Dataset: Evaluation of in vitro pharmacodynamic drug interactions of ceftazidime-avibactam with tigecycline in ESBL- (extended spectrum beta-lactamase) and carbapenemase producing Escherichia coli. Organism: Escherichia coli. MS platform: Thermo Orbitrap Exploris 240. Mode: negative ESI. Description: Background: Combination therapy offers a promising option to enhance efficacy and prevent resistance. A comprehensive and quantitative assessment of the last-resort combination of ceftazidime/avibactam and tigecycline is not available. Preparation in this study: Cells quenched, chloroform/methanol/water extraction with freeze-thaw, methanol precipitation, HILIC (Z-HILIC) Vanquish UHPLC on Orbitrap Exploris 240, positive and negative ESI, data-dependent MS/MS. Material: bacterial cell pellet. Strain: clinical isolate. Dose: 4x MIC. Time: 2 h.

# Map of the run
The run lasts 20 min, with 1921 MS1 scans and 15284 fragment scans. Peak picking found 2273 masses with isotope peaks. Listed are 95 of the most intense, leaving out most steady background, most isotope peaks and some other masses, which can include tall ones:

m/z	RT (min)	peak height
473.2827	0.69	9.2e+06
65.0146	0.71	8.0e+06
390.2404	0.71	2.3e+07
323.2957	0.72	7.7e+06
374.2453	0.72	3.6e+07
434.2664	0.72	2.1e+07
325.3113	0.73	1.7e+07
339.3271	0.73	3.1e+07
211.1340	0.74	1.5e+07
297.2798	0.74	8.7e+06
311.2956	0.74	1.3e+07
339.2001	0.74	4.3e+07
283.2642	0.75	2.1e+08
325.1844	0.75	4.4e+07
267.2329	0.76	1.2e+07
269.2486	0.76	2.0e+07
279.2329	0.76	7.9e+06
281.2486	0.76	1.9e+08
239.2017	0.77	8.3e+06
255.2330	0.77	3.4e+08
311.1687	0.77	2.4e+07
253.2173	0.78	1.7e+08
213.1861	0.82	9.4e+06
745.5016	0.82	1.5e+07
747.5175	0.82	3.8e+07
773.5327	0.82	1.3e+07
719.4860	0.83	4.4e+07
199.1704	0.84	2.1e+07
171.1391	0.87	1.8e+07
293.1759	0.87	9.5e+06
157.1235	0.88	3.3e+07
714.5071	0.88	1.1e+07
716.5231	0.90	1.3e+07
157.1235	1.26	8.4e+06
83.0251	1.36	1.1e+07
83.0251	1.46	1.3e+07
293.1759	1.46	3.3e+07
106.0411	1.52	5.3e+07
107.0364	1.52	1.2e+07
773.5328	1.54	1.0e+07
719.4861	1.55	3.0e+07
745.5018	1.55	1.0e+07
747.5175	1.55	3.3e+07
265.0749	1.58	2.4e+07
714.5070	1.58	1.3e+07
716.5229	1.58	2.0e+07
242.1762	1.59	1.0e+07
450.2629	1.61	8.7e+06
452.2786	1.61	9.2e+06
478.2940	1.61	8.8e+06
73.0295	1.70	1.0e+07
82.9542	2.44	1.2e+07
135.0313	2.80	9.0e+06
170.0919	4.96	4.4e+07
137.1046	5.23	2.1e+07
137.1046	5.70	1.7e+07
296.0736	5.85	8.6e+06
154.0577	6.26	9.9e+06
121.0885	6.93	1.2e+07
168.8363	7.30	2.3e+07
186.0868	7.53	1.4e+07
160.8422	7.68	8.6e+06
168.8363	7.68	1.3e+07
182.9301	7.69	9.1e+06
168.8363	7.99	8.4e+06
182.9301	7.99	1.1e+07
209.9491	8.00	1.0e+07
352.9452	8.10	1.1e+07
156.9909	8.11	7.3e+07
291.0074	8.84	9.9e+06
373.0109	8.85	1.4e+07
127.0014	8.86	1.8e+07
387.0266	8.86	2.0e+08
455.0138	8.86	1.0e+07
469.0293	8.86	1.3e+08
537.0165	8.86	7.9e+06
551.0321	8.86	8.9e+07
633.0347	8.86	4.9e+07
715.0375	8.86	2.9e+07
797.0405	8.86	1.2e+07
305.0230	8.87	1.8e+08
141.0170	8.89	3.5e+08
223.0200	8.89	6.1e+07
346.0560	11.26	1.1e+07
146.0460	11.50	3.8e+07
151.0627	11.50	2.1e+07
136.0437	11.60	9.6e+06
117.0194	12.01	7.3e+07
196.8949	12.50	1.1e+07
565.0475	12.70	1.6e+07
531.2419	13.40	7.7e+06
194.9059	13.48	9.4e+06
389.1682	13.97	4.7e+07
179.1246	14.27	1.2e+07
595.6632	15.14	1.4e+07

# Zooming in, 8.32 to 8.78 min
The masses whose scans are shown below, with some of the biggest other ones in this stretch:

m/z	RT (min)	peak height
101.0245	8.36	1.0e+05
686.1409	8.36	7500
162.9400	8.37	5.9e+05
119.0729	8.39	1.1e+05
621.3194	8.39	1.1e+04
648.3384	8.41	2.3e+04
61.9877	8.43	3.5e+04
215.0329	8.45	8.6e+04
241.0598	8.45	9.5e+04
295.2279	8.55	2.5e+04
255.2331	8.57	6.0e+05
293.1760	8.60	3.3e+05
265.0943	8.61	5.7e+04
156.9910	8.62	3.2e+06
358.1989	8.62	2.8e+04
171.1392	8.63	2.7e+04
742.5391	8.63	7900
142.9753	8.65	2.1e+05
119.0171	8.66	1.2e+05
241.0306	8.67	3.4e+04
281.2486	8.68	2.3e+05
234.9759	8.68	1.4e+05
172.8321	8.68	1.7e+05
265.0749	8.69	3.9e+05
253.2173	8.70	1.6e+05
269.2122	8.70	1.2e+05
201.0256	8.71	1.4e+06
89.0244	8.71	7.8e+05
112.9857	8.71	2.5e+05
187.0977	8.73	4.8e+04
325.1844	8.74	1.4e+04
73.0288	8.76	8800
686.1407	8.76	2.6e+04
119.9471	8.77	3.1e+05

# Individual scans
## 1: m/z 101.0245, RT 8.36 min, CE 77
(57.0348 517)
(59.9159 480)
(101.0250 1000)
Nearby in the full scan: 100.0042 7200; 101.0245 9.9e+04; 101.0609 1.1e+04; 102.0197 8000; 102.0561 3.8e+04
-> C4H5O3-; most likely C4H6O3 as [M-H]-. No structure assigned.
Chance of each structure for C4H6O3 [M-H]-:
- Acetoacetic acid, CC(=O)CC(=O)O: 0.16
- Succinic acid semialdehyde, O=CCCC(=O)O: 0.12
- 2-hydroxy-2-butenoic acid, CC=C(O)C(=O)O: 0.09
- 3-hydroxy-2-methylprop-2-enoic acid, CC(=CO)C(=O)O: 0.08
- not listed: 0.55
Assigned peaks:
- 57.0348: C3H5O- (loss of CO2)
- 101.0250: C4H5O3- (precursor)

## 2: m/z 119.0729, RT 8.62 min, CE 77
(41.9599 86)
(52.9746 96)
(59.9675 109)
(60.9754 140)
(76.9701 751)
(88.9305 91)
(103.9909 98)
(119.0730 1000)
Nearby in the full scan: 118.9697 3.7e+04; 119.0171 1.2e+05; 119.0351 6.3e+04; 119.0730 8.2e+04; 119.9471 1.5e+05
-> Likely inorganic or metal-containing ion. The spectrum may be mixed.

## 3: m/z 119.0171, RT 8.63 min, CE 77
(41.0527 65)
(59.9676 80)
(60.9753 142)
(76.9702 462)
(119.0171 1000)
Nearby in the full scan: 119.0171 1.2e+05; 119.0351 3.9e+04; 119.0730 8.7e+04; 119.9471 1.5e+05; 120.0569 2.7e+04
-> Tentative composition C4H7O2S-. Likely class: Sulfonyls. The spectrum may be mixed.
Assigned peaks:
- 60.9753: CHOS- (loss of C3H6O)
- 76.9702: CHO2S- (loss of C3H6)
- 119.0171: C4H7O2S- (precursor)

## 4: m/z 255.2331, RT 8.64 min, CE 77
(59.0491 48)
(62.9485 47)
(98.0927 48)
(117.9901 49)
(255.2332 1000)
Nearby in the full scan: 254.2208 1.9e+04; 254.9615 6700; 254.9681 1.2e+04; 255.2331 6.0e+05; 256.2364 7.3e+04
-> The ion is C16H31O2-.

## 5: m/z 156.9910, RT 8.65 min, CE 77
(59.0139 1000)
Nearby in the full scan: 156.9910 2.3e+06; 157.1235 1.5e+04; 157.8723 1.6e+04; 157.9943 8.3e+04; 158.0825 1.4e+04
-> Precursor loses H3PO4 to 59.0139. No formula scored well. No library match.

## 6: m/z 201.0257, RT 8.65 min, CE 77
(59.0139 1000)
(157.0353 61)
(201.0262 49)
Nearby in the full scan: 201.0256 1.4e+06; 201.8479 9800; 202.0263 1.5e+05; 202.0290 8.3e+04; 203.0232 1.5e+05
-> Ranked ion formulas (unconfirmed): C5H13O4S2- 0.16. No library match.

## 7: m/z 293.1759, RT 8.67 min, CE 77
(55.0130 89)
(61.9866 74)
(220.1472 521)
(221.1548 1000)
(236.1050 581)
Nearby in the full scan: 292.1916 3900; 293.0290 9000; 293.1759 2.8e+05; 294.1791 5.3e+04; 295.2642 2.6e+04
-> Ranked ion formulas (unconfirmed): C17H25O4- 0.90. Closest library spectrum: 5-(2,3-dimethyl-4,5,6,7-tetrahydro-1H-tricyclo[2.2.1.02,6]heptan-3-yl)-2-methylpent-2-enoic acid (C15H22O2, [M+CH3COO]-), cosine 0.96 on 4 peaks; too weak to name it.

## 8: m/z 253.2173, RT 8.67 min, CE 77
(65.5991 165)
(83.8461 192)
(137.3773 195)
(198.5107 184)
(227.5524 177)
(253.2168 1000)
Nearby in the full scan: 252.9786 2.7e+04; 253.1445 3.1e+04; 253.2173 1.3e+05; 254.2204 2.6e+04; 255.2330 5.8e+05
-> The ion is C16H29O2-. This scan alone may not settle the call.

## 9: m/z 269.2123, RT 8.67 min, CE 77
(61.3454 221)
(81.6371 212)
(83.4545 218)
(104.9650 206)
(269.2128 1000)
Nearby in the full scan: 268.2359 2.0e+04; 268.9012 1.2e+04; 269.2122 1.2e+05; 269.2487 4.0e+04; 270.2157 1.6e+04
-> Tentative composition C16H29O3-. This scan alone may not settle the call.

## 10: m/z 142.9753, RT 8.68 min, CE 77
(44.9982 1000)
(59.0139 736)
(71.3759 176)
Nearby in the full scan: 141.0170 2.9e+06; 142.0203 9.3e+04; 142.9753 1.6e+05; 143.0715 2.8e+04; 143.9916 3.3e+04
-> Likely salt cluster ion: C3H4O4K-.

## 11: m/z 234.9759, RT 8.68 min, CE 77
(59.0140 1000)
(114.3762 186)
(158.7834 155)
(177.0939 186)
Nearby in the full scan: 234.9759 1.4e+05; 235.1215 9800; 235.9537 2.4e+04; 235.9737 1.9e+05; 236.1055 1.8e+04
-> Likely inorganic or metal-containing ion. This scan alone may not settle the call.

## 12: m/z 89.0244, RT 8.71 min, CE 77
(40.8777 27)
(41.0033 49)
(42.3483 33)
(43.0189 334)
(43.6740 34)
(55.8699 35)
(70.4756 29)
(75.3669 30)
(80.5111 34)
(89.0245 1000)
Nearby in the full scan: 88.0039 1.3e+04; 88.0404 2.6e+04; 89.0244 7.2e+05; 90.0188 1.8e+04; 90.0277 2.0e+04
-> The ion is C3H5O3-.
Assigned peaks:
- 41.0033: C2HO- (loss of CH4O2)
- 43.0189: C2H3O- (loss of CH2O2)
- 89.0245: C3H5O3- (precursor)

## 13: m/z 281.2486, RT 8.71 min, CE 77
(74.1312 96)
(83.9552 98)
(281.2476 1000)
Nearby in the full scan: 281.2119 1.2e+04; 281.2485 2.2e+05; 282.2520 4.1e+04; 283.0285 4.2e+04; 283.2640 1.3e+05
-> Tentative composition C18H33O2-. This scan alone may not settle the call.

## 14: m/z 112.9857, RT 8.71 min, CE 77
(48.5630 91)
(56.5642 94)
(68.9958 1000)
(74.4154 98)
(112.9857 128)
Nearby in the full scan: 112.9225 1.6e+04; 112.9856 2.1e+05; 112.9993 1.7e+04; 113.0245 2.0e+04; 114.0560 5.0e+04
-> C2F3O2-; most likely C2HF3O2 as [M-H]-. No structure assigned. Likely class: Carboxylic acids and derivatives. This scan alone may not settle the call.
Chance of each structure for C2HF3O2 [M-H]-:
- Trifluoroacetic acid, O=C(O)C(F)(F)F: 0.45
- 2,2-difluoro-2-hydroxyacetyl fluoride, O=C(F)C(O)(F)F: 0.09
- fluoro 2,2-difluoroacetate, O=C(OF)C(F)F: 0.04
- not listed: 0.42
Assigned peaks:
- 68.9958: CF3- (loss of CO2)
- 112.9857: C2F3O2- (precursor)

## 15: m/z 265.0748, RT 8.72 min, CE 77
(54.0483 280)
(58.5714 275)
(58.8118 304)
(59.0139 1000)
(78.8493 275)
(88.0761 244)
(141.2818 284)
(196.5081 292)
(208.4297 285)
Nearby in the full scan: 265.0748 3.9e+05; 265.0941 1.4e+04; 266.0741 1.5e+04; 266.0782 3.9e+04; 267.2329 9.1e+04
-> Tentative composition C10H17O6S-. This scan alone may not settle the call. Much of the strong signal is not assigned to this ion.

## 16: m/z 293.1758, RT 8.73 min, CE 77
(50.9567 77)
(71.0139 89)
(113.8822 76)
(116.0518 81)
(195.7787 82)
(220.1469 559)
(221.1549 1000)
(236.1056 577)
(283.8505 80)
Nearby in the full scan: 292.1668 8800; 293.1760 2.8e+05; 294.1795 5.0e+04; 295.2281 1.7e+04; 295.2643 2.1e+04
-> Ranked ion formulas (unconfirmed): C17H25O4- 0.90. Top candidate: [M+CH3COO]- of C15H22O2. If C17H25O4-: fragment formulas: 221.1549 C14H21O2-, 71.0139 C3H3O2-. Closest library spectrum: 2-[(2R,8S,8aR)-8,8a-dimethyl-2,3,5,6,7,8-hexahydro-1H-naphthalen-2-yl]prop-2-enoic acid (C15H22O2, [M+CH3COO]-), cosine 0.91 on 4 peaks; too weak to name it.

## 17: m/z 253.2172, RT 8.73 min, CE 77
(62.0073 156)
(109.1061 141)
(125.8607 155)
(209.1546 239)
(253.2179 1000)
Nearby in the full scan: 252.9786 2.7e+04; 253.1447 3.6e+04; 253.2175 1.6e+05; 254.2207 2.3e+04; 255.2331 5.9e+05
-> C16H29O2-; most likely C16H30O2 as [M-H]-. No structure assigned.

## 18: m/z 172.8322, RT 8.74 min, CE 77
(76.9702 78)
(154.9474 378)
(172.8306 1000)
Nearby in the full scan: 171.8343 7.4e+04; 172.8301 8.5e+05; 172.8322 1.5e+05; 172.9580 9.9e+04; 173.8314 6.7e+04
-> Likely inorganic or metal-containing ion. This scan alone may not settle the call.

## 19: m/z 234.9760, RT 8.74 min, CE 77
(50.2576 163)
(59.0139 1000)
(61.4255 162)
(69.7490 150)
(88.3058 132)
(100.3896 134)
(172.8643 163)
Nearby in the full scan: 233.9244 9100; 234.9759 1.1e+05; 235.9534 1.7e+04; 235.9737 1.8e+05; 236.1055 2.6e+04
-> Likely inorganic or metal-containing ion. This scan alone may not settle the call.

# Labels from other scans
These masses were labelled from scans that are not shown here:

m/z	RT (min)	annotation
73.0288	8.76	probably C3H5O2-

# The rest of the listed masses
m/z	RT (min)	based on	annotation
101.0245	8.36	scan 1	probably C4H6O3 [M-H]-
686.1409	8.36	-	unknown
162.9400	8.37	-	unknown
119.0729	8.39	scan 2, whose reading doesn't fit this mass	unknown
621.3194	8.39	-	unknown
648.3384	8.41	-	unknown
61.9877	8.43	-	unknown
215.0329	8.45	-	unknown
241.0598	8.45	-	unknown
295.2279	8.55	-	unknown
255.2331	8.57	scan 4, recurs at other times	probably C16H31O2- (perhaps background, or a peak's tail)
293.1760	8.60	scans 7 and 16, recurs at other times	unknown (perhaps background, or a peak's tail)
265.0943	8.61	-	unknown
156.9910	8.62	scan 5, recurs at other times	unknown (perhaps background, or a peak's tail)
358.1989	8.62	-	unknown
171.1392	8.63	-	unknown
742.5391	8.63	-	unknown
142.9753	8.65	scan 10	probably a salt cluster ion
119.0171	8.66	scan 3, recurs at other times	tentatively C4H7O2S- (the spectrum may be mixed) (perhaps background, or a peak's tail)
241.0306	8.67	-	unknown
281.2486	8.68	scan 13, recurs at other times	tentatively C18H33O2- (perhaps background, or a peak's tail)
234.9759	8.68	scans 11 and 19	probably an inorganic or metal-containing ion
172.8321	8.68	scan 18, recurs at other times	probably an inorganic or metal-containing ion (perhaps background, or a peak's tail)
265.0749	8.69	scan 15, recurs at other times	tentatively C10H17O6S- (the spectrum may be mixed) (perhaps background, or a peak's tail)
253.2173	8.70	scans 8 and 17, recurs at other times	probably C16H30O2 [M-H]- (perhaps background, or a peak's tail)
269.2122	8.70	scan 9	tentatively C16H29O3-
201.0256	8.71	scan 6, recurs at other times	unknown (perhaps background, or a peak's tail)
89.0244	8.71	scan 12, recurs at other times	C3H5O3- (perhaps background, or a peak's tail)
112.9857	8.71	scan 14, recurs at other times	probably C2HF3O2 [M-H]- (perhaps background, or a peak's tail)
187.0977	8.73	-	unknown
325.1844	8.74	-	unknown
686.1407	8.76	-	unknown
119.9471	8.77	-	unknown